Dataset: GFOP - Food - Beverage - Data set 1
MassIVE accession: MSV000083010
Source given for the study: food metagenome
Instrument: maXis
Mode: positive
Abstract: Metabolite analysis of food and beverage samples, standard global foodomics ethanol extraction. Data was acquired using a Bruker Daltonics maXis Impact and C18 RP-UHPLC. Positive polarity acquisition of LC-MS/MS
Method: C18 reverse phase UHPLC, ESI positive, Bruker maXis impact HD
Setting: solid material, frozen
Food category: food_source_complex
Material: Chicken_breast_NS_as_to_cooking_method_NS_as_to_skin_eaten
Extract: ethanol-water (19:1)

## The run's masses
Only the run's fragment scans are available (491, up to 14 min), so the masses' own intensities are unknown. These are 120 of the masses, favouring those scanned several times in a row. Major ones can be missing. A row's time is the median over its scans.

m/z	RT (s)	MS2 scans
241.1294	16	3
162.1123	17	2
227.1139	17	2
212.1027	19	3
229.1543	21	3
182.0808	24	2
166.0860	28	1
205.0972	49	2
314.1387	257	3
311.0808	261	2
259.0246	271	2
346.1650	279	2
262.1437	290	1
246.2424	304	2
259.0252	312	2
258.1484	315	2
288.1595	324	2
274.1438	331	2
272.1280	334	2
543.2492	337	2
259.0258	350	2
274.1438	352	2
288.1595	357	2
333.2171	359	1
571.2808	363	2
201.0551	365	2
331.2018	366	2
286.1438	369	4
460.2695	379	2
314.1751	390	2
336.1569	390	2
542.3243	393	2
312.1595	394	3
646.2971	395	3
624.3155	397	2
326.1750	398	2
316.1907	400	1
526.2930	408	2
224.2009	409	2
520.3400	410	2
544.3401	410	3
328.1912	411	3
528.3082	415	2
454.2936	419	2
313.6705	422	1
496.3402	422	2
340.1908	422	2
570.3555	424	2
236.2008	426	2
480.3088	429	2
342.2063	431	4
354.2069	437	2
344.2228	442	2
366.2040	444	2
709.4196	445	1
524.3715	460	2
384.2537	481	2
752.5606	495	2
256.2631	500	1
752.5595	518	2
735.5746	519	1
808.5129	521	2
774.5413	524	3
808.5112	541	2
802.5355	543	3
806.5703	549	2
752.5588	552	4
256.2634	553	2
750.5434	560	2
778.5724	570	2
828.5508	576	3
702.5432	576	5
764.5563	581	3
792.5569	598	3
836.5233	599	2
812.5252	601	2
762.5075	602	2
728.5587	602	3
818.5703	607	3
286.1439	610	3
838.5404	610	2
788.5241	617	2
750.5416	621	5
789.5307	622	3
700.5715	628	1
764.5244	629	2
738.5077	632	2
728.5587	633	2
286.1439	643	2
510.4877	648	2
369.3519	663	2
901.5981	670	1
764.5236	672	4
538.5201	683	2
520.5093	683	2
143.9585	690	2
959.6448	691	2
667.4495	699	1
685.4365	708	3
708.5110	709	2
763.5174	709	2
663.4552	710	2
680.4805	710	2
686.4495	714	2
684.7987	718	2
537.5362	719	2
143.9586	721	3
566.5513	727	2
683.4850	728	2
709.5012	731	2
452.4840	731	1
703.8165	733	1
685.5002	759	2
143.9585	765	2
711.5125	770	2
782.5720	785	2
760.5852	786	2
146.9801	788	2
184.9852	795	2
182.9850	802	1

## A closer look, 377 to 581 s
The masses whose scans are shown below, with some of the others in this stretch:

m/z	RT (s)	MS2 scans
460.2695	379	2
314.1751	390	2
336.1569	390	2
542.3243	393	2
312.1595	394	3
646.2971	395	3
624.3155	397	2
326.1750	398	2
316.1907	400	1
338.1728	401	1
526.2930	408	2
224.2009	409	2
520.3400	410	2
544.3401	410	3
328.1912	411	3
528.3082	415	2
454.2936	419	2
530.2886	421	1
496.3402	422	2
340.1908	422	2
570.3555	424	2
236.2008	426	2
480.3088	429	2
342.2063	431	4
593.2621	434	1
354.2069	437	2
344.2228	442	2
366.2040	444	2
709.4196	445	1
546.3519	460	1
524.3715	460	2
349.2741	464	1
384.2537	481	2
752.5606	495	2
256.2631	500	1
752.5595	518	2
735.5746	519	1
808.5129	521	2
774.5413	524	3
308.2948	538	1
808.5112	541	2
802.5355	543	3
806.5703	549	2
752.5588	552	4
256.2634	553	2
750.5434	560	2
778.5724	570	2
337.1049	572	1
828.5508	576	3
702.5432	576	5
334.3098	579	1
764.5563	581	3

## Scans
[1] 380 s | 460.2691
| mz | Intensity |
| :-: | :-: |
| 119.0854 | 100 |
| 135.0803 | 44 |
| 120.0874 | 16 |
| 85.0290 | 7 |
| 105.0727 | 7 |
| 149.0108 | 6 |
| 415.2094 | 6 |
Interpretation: By mass alone: 135.0803 C9H11O+, 119.0854 C9H11+, 85.0290 C4H5O2+.

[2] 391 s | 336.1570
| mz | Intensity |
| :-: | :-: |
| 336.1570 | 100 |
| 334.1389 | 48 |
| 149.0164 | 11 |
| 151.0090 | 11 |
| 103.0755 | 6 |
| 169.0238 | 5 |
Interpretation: Tentative composition C19H23NNaO3+. A better scan would help confirm this.

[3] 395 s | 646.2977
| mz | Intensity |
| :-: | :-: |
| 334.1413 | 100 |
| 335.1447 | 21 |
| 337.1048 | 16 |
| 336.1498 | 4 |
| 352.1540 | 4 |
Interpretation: Ranked ion formulas (unconfirmed): C30H49NO12P+ 0.11.

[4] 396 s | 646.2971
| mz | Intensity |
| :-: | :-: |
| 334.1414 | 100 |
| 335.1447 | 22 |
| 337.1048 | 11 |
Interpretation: Ranked ion formulas (unconfirmed): C30H49NO12P+ 0.09.

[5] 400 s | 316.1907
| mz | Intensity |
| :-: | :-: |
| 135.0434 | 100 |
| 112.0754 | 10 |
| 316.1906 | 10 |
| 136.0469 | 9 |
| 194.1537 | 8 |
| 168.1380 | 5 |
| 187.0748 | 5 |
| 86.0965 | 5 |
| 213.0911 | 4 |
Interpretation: Formula C19H25NO3, ion [M+H]+. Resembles piperettine (O=C(CCCCC=Cc1ccc2c(c1)OCO2)N1CCCCC1) but not peak for peak; possibly an isomer. Belongs to Organoheterocyclic compounds / Benzodioxoles.
Fragment ions: 112.0754 C6H10NO+; 135.0434 C8H7O2+; 187.0748 C12H11O2+; 194.1537 C12H20NO+; 316.1906 C19H26NO3+ (precursor)

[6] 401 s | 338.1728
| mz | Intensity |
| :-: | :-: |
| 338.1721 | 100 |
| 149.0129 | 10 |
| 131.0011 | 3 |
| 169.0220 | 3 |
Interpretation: Elutes with scan 5, and the two masses fit one molecule, C19H25NO3, as [M+H]+ there and [M+Na]+ here. That would make the ion C19H25NNaO3+.

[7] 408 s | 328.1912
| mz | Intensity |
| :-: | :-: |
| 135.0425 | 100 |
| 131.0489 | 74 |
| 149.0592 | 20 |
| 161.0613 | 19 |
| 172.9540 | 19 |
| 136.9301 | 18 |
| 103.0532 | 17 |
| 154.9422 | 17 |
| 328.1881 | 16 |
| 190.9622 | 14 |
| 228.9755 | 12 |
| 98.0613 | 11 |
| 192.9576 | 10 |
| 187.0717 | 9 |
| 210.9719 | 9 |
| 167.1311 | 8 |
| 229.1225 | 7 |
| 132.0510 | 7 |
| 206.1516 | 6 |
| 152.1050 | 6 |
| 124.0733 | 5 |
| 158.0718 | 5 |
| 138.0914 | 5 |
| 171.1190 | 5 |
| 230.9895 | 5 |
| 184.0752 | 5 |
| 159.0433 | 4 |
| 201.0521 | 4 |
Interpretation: Ion formula C20H26NO3+; adduct and structure open. Some main peaks are unassigned, so the spectrum may be mixed.

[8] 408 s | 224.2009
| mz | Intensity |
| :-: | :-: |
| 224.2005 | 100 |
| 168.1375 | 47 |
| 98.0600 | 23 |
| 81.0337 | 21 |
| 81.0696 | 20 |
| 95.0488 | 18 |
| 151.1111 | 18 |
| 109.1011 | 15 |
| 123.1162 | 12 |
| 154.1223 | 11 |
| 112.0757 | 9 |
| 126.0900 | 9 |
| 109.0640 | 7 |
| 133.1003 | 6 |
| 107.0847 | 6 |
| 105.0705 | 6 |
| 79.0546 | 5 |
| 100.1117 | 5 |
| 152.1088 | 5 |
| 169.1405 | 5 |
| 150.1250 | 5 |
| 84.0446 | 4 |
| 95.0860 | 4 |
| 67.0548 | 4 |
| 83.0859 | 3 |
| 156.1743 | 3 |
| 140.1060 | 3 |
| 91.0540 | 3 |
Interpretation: Probably FA 10:2 amide of isobutylamine, C14H25NO, as [M+H]+.
Fragment ions: 67.0548 C5H7+; 79.0546 C6H7+; 81.0337 C5H5O+; 81.0696 C6H9+; 83.0859 C6H11+; 84.0446 C4H6NO+; 91.0540 C7H7+; 95.0488 C6H7O+; 95.0860 C7H11+; 98.0600 C5H8NO+; 100.1117 C6H14N+; 105.0705 C8H9+; 107.0847 C8H11+; 109.0640 C7H9O+; 109.1011 C8H13+; 112.0757 C6H10NO+; 123.1162 C9H15+; 140.1060 C8H14NO+; 151.1111 C10H15O+; 154.1223 C9H16NO+; 156.1743 C10H22N+; 168.1375 C10H18NO+; 224.2005 C14H26NO+ (precursor)

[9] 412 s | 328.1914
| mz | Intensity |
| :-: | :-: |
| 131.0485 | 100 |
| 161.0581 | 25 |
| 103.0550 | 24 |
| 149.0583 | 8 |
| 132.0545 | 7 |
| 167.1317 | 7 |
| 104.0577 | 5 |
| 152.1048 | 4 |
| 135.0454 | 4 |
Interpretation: Ion formula C20H26NO3+; adduct and structure open. A better scan would help confirm this.
Fragment ions: 131.0485 C9H7O+

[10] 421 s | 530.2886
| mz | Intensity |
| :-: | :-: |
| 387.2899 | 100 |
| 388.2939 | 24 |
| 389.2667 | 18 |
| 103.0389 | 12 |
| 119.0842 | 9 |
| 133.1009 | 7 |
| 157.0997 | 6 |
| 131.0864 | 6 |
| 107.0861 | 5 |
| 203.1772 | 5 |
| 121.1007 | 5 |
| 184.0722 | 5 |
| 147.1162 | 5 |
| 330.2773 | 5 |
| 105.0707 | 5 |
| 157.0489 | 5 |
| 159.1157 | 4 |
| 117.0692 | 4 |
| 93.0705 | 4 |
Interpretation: Tentative composition C26H45NO8P+. Class: Glycerophospholipids.
Fragment ions: 93.0705 C7H9+; 103.0389 C4H7O3+; 107.0861 C8H11+; 117.0692 C9H9+; 121.1007 C9H13+; 133.1009 C10H13+; 147.1162 C11H15+; 157.0489 C7H9O4+; 159.1157 C12H15+; 184.0722 C5H15NO4P+; 330.2773 C22H36NO+; 387.2899 C25H39O3+; 389.2667 C24H37O4+

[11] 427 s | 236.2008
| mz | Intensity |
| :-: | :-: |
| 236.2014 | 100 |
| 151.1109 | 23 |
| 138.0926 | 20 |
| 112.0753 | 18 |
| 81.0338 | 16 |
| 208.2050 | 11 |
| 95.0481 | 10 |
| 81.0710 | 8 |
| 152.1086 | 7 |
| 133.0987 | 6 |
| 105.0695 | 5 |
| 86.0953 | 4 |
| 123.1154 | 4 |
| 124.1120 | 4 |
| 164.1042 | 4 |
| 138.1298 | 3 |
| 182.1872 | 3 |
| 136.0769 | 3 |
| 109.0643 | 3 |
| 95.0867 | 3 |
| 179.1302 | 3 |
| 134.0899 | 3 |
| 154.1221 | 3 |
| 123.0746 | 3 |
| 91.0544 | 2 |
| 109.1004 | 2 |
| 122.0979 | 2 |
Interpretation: Probably FA 10:2 amide of piperidine, C15H25NO, as [M+H]+.
Fragment ions: 81.0338 C5H5O+; 86.0953 C5H12N+; 91.0544 C7H7+; 95.0481 C6H7O+; 105.0695 C8H9+; 109.0643 C7H9O+; 109.1004 C8H13+; 112.0753 C6H10NO+; 124.1120 C8H14N+; 151.1109 C10H15O+; 154.1221 C9H16NO+; 179.1302 C11H17NO+•; 208.2050 C14H26N+; 236.2014 C15H26NO+ (precursor)

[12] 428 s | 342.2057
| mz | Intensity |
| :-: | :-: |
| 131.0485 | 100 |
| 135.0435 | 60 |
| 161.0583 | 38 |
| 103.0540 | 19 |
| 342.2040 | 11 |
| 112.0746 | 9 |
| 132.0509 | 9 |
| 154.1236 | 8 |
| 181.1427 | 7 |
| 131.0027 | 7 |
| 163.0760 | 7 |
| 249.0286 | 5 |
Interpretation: Ion formula C21H28NO3+; adduct and structure open. Class: Benzodioxoles. A better scan would help confirm this.
Fragment ions: 103.0540 C8H7+; 112.0746 C6H10NO+; 131.0485 C9H7O+; 135.0435 C8H7O2+; 342.2040 C21H28NO3+ (precursor)

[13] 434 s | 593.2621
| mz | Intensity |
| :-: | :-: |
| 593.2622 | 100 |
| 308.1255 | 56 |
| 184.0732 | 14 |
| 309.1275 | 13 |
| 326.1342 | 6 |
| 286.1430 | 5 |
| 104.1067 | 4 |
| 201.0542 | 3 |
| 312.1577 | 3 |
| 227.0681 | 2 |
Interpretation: Tentative composition C34H38N2NaO6+. Class: Benzodioxoles.
Fragment ions: 104.1067 C5H14NO+; 201.0542 C12H9O3+; 227.0681 C12H12NaO3+; 286.1430 C17H20NO3+; 308.1255 C17H19NNaO3+; 326.1342 C17H21NNaO4+; 593.2622 C34H38N2NaO6+ (precursor)

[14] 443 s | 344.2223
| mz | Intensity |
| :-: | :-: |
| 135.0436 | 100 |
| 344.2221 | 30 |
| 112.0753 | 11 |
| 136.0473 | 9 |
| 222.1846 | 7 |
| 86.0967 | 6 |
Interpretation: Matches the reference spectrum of Piperolein B. Formula C21H29NO3, ion [M+H]+, structure O=C(CCCCCCC=Cc1ccc2c(c1)OCO2)N1CCCCC1. Regioisomers cannot be ruled out by MS2. Class: Benzodioxoles.
Fragment ions: 86.0967 C5H12N+ (*N1CCCCC1); 112.0753 C6H10NO+ (*C(=O)N1CCCCC1); 135.0436 C8H7O2+; 222.1846 C14H24NO+ (*C=CCCCCCCC(=O)N1CCCCC1); 344.2221 C21H30NO3+ (precursor)

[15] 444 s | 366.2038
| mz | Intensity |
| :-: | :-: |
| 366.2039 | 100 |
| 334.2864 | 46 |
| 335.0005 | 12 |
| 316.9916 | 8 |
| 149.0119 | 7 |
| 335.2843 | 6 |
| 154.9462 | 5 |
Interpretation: Appears at about the same time as scan 14, and together they fit one molecule, C21H29NO3, as [M+H]+ there and [M+Na]+ here. So this ion is probably C21H29NNaO3+.

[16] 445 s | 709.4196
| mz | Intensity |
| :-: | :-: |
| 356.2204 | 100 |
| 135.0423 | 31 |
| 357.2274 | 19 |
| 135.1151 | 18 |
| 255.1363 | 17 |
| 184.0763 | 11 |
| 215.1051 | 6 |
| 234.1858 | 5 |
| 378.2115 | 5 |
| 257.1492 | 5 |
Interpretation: Elutes with scan 14, and the two masses fit one molecule, C21H29NO3, as [M+H]+ there and [2M+Na]+ here. That would make the ion C42H58N2NaO6+.
Fragment ions: 135.0423 C6H8NaO2+; 215.1051 C14H15O2+; 234.1858 C15H24NO+; 255.1363 C17H19O2+; 257.1492 C12H21N2O4+; 357.2274 C19H33O6+

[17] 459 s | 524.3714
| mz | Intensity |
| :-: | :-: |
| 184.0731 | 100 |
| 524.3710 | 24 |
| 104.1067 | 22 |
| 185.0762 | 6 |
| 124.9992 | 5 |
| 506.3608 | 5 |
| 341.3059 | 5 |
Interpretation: Level 3: LPC 18:0 | C26H54NO7P | [M+H]+.
Fragment ions: 104.1067 C5H14NO+; 124.9992 C2H6O4P+; 184.0731 C5H15NO4P+; 341.3059 C21H41O3+; 506.3608 C26H53NO6P+; 524.3710 C26H55NO7P+ (precursor)

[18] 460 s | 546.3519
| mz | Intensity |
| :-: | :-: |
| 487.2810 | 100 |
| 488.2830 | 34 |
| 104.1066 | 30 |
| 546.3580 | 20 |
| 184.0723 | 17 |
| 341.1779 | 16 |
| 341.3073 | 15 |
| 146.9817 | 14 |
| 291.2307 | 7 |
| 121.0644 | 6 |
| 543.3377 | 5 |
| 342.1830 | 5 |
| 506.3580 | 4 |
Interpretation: Comes out with scan 17, and together they fit one molecule, C26H54NO7P, as [M+H]+ there and [M+Na]+ here. That would make the ion C26H54NNaO7P+.

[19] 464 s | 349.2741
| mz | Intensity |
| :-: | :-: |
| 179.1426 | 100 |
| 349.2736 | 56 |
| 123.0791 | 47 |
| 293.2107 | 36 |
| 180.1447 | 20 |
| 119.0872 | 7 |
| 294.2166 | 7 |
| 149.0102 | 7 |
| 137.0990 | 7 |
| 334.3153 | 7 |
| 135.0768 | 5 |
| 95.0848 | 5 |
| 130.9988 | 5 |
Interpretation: Likely formula C22H36O3 ([M+H]+, ion C22H37O3+). A better scan would help confirm this.
Fragment ions: 95.0848 C7H11+; 179.1426 C12H19O+; 293.2107 C18H29O3+; 349.2736 C22H37O3+ (precursor)

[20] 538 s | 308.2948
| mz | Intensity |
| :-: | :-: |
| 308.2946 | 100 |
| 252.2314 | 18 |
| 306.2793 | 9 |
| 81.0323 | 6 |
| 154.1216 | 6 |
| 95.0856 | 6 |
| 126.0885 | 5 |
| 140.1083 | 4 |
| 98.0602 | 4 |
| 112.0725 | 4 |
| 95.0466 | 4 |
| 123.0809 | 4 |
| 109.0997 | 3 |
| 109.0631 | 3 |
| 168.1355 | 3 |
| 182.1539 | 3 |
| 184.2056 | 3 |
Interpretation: A weak lead: FA 16:2 amide of isobutylamine, C20H37NO, [M+H]+.
Fragment ions: 95.0856 C7H11+; 98.0602 C5H8NO+; 123.0809 C8H11O+; 154.1216 C9H16NO+; 182.1539 C11H20NO+; 184.2056 C12H26N+; 252.2314 C16H30NO+; 308.2946 C20H38NO+ (precursor)

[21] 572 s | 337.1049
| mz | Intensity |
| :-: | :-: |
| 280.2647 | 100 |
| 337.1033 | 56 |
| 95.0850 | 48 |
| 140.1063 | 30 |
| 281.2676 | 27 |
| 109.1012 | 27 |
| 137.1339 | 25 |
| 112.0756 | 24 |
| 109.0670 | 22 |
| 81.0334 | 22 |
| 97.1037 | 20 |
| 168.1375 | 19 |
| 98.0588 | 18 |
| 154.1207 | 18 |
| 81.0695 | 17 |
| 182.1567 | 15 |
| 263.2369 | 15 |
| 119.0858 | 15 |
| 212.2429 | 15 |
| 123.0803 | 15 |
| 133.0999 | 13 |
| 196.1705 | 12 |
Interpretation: Tentative composition C18H18NaO5+. This spectrum alone may not be enough to confirm it.

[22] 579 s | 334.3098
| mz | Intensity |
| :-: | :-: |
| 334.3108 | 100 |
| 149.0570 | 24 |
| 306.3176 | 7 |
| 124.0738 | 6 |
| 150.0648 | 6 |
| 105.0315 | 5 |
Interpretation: Tentative composition C22H40NO+. A better scan would help confirm this.

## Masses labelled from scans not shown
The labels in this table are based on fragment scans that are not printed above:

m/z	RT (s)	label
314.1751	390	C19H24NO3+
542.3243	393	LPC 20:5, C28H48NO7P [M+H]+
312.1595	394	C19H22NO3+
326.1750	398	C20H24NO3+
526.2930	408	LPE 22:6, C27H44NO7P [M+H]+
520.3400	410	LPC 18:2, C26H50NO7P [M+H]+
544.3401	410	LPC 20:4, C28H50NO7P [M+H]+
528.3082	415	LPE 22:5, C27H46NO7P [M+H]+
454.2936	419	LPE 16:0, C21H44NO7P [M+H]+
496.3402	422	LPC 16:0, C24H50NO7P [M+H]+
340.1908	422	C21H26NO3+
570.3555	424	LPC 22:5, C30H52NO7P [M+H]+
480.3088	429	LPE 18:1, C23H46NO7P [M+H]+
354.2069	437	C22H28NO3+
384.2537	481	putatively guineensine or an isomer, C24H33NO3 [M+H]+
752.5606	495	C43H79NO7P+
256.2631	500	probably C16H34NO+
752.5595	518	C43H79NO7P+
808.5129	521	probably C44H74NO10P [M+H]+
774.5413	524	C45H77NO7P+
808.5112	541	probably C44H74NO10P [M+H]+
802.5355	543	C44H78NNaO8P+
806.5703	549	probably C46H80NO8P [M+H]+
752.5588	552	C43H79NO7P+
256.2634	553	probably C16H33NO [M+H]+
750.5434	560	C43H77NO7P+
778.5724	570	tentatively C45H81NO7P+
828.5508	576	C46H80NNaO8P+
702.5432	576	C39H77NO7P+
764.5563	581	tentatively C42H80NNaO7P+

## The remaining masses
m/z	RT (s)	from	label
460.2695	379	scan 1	unknown
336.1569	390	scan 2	tentatively C19H23NNaO3+
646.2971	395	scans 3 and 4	unknown
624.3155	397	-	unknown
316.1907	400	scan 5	tentatively piperettine or an isomer, C19H25NO3 [M+H]+
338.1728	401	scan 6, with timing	probably [M+Na]+ of the molecule that gives 316.1907 (tentatively piperettine or an isomer)
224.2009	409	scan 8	likely FA 10:2 amide of isobutylamine, C14H25NO [M+H]+
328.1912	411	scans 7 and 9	probably C20H26NO3+ (the spectrum may be mixed)
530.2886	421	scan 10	tentatively C26H45NO8P+
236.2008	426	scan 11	likely FA 10:2 amide of piperidine, C15H25NO [M+H]+
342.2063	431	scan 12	probably C21H28NO3+
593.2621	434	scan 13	tentatively C34H38N2NaO6+
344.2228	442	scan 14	putatively Piperolein B, C21H29NO3 [M+H]+
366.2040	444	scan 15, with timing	probably [M+Na]+ of the molecule that gives 344.2228 (putatively Piperolein B)
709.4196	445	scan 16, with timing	probably [2M+Na]+ of the molecule that gives 344.2228 (putatively Piperolein B)
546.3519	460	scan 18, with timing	probably [M+Na]+ of the molecule that gives 524.3715 (LPC 18:0)
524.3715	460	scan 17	LPC 18:0, C26H54NO7P [M+H]+
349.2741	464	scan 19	probably C22H36O3 [M+H]+
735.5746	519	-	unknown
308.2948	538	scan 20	tentatively FA 16:2 amide of isobutylamine, C20H37NO [M+H]+
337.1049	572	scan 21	tentatively C18H18NaO5+
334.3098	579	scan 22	tentatively C22H40NO+

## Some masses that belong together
- At 400 s, 2 masses probably come from one molecule, tentatively piperettine or an isomer (C19H25NO3): 316.1907 [M+H]+ and 338.1728 [M+Na]+.
- At 442 s, 3 masses probably come from one molecule, putatively Piperolein B (C21H29NO3): 344.2228 [M+H]+, 366.2040 [M+Na]+ and 709.4196 [2M+Na]+.
- At 460 s, 2 masses probably come from one molecule, LPC 18:0 (C26H54NO7P): 524.3715 [M+H]+ and 546.3519 [M+Na]+.